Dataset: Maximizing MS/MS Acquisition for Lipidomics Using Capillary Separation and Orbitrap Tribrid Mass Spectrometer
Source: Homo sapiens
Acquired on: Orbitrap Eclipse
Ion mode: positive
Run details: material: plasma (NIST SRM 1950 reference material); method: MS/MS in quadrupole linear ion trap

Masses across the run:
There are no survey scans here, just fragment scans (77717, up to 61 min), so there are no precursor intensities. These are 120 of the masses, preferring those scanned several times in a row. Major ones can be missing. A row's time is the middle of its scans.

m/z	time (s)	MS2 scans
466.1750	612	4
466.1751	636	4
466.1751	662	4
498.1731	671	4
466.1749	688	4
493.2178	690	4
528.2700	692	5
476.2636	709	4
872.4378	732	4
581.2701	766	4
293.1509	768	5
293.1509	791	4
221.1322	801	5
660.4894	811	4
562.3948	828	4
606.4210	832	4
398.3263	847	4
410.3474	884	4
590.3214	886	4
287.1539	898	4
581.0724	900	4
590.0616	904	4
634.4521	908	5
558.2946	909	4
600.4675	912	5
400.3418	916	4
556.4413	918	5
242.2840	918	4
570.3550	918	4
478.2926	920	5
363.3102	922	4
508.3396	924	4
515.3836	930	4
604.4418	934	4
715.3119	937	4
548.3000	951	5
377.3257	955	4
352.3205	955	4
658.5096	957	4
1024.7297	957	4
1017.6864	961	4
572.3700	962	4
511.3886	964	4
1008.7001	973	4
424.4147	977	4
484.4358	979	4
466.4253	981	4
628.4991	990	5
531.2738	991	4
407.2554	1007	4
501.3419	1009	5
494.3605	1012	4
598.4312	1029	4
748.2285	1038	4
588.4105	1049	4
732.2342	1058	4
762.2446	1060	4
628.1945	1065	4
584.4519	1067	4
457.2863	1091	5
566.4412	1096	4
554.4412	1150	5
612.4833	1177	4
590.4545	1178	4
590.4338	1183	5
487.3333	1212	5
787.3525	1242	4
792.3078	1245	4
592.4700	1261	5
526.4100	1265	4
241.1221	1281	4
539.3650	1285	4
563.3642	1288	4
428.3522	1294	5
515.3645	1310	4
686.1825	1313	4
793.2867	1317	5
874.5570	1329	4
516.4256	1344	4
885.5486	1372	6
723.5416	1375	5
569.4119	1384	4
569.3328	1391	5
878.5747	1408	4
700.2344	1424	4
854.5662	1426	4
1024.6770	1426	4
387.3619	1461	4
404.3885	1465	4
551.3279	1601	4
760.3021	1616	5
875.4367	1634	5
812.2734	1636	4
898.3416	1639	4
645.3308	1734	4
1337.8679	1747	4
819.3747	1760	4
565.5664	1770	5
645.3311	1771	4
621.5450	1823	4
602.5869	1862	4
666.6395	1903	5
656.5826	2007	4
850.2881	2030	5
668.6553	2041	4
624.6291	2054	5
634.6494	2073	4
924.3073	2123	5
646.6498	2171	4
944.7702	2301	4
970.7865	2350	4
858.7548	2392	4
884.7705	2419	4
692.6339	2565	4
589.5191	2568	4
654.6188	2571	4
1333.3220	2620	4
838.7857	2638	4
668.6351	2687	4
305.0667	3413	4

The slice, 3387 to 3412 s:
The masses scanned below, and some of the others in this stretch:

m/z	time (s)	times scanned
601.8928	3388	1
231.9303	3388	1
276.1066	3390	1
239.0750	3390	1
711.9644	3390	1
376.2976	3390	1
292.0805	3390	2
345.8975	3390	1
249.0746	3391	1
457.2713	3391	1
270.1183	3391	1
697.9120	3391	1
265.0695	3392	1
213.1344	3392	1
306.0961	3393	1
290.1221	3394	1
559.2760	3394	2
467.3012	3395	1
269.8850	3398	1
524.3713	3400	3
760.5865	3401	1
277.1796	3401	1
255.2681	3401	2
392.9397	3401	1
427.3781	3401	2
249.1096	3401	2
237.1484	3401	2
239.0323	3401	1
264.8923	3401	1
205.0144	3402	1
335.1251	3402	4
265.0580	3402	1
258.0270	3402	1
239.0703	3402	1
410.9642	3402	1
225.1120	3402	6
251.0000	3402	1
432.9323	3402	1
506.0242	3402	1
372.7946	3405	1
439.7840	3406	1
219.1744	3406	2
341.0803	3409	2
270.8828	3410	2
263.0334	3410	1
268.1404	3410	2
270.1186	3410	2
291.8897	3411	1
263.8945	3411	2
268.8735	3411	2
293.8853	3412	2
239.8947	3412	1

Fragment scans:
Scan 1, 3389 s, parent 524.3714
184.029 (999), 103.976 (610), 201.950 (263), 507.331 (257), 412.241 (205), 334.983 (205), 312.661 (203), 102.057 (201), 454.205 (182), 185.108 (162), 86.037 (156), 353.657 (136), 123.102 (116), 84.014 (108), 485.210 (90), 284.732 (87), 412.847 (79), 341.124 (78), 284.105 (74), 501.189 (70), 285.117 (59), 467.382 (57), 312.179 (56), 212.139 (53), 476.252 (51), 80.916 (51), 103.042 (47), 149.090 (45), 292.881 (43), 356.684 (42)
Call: Tentative composition C26H55NO7P+. Some main peaks are unassigned, so the spectrum may be mixed.

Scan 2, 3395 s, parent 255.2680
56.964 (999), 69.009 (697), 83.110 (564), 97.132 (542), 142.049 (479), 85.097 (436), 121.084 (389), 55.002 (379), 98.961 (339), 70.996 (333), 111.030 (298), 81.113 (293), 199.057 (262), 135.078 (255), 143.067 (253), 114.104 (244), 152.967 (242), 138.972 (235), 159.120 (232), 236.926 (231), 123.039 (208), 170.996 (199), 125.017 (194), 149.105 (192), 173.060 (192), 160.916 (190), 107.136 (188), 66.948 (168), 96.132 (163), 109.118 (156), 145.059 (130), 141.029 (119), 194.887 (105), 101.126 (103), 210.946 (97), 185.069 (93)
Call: No annotation.

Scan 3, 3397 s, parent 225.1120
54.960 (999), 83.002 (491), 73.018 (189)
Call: Composition C12H17O4+; not identified further. A better scan would help confirm this. Some main peaks are unassigned, so the spectrum may be mixed.

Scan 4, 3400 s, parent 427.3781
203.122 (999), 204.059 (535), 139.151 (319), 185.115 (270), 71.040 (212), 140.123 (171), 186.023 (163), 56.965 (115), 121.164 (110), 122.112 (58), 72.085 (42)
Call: Tentative composition C26H51O4+. Some main peaks are unassigned, so the spectrum may be mixed.

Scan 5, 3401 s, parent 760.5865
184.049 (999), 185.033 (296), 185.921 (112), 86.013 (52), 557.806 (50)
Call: Tentative composition C42H83NO8P+. A better scan would help confirm this. Estimated probability 0.81.

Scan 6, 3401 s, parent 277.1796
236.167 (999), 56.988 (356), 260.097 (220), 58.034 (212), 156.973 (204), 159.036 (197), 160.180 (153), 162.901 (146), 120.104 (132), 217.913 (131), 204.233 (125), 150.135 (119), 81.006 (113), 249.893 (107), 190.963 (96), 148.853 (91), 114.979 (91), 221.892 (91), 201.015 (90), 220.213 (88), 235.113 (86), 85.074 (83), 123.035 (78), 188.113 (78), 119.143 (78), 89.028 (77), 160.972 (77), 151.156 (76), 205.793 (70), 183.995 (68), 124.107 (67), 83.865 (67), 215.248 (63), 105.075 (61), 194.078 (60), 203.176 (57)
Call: Tentative composition C17H25O3+. This ion alone may not settle the call. Some main peaks are unassigned, so the spectrum may be mixed.

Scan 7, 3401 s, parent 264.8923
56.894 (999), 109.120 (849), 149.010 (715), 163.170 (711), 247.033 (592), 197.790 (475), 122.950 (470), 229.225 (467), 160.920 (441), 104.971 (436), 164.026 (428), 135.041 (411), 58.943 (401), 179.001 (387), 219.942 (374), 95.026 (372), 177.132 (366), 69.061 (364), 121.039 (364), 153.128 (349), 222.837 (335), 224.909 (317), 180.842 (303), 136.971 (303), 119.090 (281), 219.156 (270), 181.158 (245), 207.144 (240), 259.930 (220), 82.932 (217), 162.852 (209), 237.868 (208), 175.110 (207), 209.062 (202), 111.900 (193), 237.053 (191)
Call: Unknown.

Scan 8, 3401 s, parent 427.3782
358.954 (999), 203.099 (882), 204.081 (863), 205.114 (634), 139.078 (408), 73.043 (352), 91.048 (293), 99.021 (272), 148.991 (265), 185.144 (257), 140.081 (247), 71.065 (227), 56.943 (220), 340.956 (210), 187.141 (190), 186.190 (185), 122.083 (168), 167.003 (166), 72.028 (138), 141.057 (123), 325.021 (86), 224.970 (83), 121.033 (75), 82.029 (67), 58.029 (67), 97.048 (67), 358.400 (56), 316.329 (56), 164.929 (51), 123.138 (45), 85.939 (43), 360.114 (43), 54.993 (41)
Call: Composition C26H51O4+; not identified further. A better scan would help confirm this. Some main peaks are unassigned, so the spectrum may be mixed.

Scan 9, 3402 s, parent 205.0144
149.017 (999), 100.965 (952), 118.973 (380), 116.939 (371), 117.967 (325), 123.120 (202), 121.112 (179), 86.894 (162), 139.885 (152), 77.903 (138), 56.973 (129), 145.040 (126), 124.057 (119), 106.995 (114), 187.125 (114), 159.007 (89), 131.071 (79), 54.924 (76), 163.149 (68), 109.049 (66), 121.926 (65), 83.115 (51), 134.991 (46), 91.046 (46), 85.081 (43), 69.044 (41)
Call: Reads as inorganic or metal-containing ion. A better scan would help confirm this. Estimated probability 0.78.

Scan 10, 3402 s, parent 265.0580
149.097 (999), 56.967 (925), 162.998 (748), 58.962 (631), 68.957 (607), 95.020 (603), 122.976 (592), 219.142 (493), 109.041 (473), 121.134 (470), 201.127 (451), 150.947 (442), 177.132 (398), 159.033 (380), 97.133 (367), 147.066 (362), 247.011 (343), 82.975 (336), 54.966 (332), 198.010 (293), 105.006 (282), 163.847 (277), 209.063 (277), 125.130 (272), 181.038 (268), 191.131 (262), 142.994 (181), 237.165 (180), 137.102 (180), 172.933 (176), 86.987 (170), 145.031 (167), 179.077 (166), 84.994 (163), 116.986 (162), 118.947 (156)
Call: Losses from the precursor: C6H12O6 to 84.994.

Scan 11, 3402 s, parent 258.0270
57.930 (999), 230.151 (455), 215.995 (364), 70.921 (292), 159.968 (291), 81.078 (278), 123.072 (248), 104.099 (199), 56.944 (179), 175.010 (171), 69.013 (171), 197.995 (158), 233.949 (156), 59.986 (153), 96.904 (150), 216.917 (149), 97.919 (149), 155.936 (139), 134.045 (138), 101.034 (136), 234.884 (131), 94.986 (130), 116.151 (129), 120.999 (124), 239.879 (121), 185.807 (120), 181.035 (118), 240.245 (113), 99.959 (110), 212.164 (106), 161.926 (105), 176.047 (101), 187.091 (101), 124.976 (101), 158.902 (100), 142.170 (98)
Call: Not annotated.

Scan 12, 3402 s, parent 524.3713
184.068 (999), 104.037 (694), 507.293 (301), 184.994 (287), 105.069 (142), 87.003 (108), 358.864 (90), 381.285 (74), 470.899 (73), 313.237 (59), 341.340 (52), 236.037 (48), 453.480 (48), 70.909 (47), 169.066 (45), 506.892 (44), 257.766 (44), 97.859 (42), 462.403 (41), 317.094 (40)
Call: Composition C26H55NO7P+; not identified further. Some main peaks are unassigned, so the spectrum may be mixed.

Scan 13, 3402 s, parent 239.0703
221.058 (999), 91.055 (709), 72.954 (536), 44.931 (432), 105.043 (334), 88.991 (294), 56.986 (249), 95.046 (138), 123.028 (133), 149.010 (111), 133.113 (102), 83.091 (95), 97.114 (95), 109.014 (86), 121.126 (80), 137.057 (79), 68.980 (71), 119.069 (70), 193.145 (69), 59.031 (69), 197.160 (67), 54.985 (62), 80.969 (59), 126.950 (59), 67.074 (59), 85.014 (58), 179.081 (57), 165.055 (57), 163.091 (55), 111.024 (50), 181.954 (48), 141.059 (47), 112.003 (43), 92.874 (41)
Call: Losses from the precursor: H2O to 221.058. Tentative composition C15H11O3+.

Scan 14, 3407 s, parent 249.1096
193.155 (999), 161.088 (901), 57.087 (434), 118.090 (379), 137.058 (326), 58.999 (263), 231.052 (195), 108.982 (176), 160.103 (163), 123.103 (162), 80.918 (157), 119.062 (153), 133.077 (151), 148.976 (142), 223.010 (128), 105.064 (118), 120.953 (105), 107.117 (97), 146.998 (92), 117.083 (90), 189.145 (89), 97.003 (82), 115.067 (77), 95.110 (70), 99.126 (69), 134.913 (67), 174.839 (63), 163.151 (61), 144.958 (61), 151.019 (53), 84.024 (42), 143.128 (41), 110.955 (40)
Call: Composition C12H18NaO4+; not identified further. This ion alone may not settle the call. Some main peaks are unassigned, so the spectrum may be mixed.

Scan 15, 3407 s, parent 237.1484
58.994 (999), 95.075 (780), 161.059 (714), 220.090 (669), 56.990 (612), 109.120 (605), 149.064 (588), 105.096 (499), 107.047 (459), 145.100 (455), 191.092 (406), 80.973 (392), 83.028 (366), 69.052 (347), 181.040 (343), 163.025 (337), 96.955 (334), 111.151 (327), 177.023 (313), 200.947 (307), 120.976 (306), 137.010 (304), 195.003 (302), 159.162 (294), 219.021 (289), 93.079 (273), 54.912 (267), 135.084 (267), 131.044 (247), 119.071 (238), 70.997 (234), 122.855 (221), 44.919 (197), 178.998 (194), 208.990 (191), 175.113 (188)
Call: Tentative composition C14H21O3+. Some main peaks are unassigned, so the spectrum may be mixed.

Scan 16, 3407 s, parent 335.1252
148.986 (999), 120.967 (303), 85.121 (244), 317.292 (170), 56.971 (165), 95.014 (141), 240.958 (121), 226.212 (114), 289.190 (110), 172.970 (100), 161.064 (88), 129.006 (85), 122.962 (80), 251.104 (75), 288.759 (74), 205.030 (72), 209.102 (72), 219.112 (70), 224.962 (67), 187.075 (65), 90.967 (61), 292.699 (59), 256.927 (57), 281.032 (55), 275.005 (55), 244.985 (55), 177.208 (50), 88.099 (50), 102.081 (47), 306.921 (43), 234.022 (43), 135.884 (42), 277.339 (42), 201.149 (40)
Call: Tentative composition C19H20NaO4+. This ion alone may not settle the call. Some main peaks are unassigned, so the spectrum may be mixed.

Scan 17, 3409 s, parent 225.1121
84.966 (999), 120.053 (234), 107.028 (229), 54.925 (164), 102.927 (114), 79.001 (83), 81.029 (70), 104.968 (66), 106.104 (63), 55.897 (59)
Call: Composition C12H17O4+; not identified further. A better scan would help confirm this. Some main peaks are unassigned, so the spectrum may be mixed.

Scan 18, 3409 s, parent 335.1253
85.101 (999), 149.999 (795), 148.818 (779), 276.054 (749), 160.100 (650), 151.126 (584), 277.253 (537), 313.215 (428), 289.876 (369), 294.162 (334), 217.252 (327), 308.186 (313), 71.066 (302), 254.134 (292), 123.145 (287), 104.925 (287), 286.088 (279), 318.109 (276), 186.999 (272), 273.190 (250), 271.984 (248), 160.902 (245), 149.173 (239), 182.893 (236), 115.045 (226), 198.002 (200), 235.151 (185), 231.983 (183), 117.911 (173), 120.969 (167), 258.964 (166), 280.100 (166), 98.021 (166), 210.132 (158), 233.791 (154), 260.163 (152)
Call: Tentative composition C19H20NaO4+. This ion alone may not settle the call. Some main peaks are unassigned, so the spectrum may be mixed.

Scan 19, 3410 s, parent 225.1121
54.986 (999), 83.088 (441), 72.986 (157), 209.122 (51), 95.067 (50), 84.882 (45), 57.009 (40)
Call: Composition C12H17O4+; not identified further. A better scan would help confirm this. Some main peaks are unassigned, so the spectrum may be mixed.

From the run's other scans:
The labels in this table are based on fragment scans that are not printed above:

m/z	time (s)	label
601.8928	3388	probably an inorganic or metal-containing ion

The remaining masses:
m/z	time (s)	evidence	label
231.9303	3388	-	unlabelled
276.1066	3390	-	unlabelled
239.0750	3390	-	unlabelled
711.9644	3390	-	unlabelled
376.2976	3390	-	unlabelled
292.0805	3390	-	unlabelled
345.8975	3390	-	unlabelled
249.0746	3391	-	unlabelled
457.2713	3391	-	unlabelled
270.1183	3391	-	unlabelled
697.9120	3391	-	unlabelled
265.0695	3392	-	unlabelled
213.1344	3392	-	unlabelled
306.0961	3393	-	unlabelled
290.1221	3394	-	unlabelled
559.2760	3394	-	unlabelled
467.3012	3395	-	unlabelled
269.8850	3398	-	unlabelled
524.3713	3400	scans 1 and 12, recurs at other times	tentatively C26H55NO7P+ (the spectrum may be mixed) (perhaps background, or a peak's tail)
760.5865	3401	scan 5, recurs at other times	tentatively C42H83NO8P+ (perhaps background, or a peak's tail)
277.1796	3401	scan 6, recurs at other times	tentatively C17H25O3+ (the spectrum may be mixed) (perhaps background, or a peak's tail)
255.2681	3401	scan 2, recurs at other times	unlabelled (perhaps background, or a peak's tail)
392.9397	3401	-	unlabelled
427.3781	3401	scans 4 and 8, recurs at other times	tentatively C26H51O4+ (the spectrum may be mixed) (perhaps background, or a peak's tail)
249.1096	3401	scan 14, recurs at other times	probably C12H18NaO4+ (the spectrum may be mixed) (perhaps background, or a peak's tail)
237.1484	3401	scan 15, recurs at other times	tentatively C14H21O3+ (the spectrum may be mixed) (perhaps background, or a peak's tail)
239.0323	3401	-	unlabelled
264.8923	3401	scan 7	unlabelled
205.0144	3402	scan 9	probably an inorganic or metal-containing ion
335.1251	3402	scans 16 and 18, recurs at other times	tentatively C19H20NaO4+ (the spectrum may be mixed) (perhaps background, or a peak's tail)
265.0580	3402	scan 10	unlabelled
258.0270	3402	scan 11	unlabelled
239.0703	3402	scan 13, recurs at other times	tentatively C15H11O3+ (perhaps background, or a peak's tail)
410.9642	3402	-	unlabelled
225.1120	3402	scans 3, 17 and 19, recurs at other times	probably C12H17O4+ (the spectrum may be mixed) (perhaps background, or a peak's tail)
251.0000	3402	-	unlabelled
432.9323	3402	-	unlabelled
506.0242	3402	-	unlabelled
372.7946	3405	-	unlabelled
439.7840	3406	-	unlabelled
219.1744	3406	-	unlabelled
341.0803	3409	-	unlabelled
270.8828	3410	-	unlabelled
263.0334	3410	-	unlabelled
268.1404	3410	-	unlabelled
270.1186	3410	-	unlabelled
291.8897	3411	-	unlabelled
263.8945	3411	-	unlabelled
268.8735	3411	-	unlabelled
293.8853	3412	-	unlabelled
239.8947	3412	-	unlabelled